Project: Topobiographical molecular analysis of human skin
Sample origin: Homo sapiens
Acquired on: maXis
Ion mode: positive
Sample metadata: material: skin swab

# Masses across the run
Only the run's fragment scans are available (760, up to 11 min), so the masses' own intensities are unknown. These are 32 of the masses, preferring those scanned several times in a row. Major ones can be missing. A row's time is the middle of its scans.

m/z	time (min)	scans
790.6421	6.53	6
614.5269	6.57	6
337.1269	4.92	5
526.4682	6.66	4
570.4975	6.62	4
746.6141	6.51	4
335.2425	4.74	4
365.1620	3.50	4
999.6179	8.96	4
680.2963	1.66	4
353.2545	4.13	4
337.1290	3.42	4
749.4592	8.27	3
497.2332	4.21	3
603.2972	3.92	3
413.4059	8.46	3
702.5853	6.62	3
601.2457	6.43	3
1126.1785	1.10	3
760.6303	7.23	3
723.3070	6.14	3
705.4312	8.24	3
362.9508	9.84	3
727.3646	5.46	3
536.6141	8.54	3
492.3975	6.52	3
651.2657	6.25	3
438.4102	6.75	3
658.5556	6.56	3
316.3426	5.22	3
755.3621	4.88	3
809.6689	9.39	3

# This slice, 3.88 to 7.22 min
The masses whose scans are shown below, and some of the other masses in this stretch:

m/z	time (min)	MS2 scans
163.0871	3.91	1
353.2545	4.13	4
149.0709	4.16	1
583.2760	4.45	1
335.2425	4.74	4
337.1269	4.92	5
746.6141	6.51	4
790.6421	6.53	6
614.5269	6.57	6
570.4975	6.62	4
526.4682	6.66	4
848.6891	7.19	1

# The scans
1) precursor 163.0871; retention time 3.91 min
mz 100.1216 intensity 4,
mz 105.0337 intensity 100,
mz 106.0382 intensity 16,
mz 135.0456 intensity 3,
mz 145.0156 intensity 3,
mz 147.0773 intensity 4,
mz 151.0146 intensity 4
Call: Best ion formula, uncertain: C9H11N2O+.
Assigned peaks: m/z 105.0337 C7H5O+ (C2H6N2 lost)

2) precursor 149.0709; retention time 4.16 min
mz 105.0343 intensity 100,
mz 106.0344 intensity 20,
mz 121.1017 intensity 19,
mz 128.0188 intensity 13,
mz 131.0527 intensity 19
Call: Best ion formula, uncertain: C8H9N2O+.
Ranked candidates for C8H8N2O [M+H]+: 2-hydrazinylidene-1-phenylethanone, NN=CC(=O)c1ccccc1 (15%); not listed (85%)
Assigned peaks: m/z 105.0343 C7H5O+ (CH4N2 lost)

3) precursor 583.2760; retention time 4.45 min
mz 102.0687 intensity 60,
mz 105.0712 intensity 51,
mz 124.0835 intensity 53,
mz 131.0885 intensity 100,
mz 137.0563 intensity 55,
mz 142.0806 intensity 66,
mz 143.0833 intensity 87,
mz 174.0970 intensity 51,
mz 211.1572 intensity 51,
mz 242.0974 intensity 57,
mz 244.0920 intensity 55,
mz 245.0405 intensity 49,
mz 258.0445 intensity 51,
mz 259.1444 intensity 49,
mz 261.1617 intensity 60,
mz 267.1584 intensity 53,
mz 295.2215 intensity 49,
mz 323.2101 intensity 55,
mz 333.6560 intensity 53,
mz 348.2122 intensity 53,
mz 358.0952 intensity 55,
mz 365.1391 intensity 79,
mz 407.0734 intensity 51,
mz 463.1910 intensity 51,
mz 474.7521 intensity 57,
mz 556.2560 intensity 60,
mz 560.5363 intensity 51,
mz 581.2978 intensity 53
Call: Best ion formula, uncertain: C38H40NaO4+. Another ion of the same compound would help confirm this.

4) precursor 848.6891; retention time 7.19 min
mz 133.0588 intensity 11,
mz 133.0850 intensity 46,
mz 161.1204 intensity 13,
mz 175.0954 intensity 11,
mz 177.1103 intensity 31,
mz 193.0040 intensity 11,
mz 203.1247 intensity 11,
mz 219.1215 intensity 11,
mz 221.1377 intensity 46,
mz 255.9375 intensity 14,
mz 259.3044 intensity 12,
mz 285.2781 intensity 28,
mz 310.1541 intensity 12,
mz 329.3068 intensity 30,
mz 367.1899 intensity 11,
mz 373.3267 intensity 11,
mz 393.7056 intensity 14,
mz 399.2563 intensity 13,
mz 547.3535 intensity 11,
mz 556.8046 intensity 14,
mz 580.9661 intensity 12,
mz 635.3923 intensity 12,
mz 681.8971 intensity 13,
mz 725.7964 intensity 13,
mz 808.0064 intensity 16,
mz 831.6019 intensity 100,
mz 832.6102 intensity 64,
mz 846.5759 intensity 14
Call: Best ion formula, uncertain: C46H94N3O10+. Another ion of the same compound would help confirm this.

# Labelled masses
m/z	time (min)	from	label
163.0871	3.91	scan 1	tentatively C9H11N2O+
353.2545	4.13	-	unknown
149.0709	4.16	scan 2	tentatively C8H9N2O+
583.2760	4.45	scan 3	tentatively C38H40NaO4+
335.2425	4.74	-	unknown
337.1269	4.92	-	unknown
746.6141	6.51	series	probably an ethoxylated polymer, one of a series with steps of C2H4O
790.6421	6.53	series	probably an ethoxylated polymer, one of a series with steps of C2H4O
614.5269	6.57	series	probably an ethoxylated polymer, one of a series with steps of C2H4O
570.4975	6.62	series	probably an ethoxylated polymer, one of a series with steps of C2H4O
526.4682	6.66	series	probably an ethoxylated polymer, one of a series with steps of C2H4O
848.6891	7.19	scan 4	tentatively C46H94N3O10+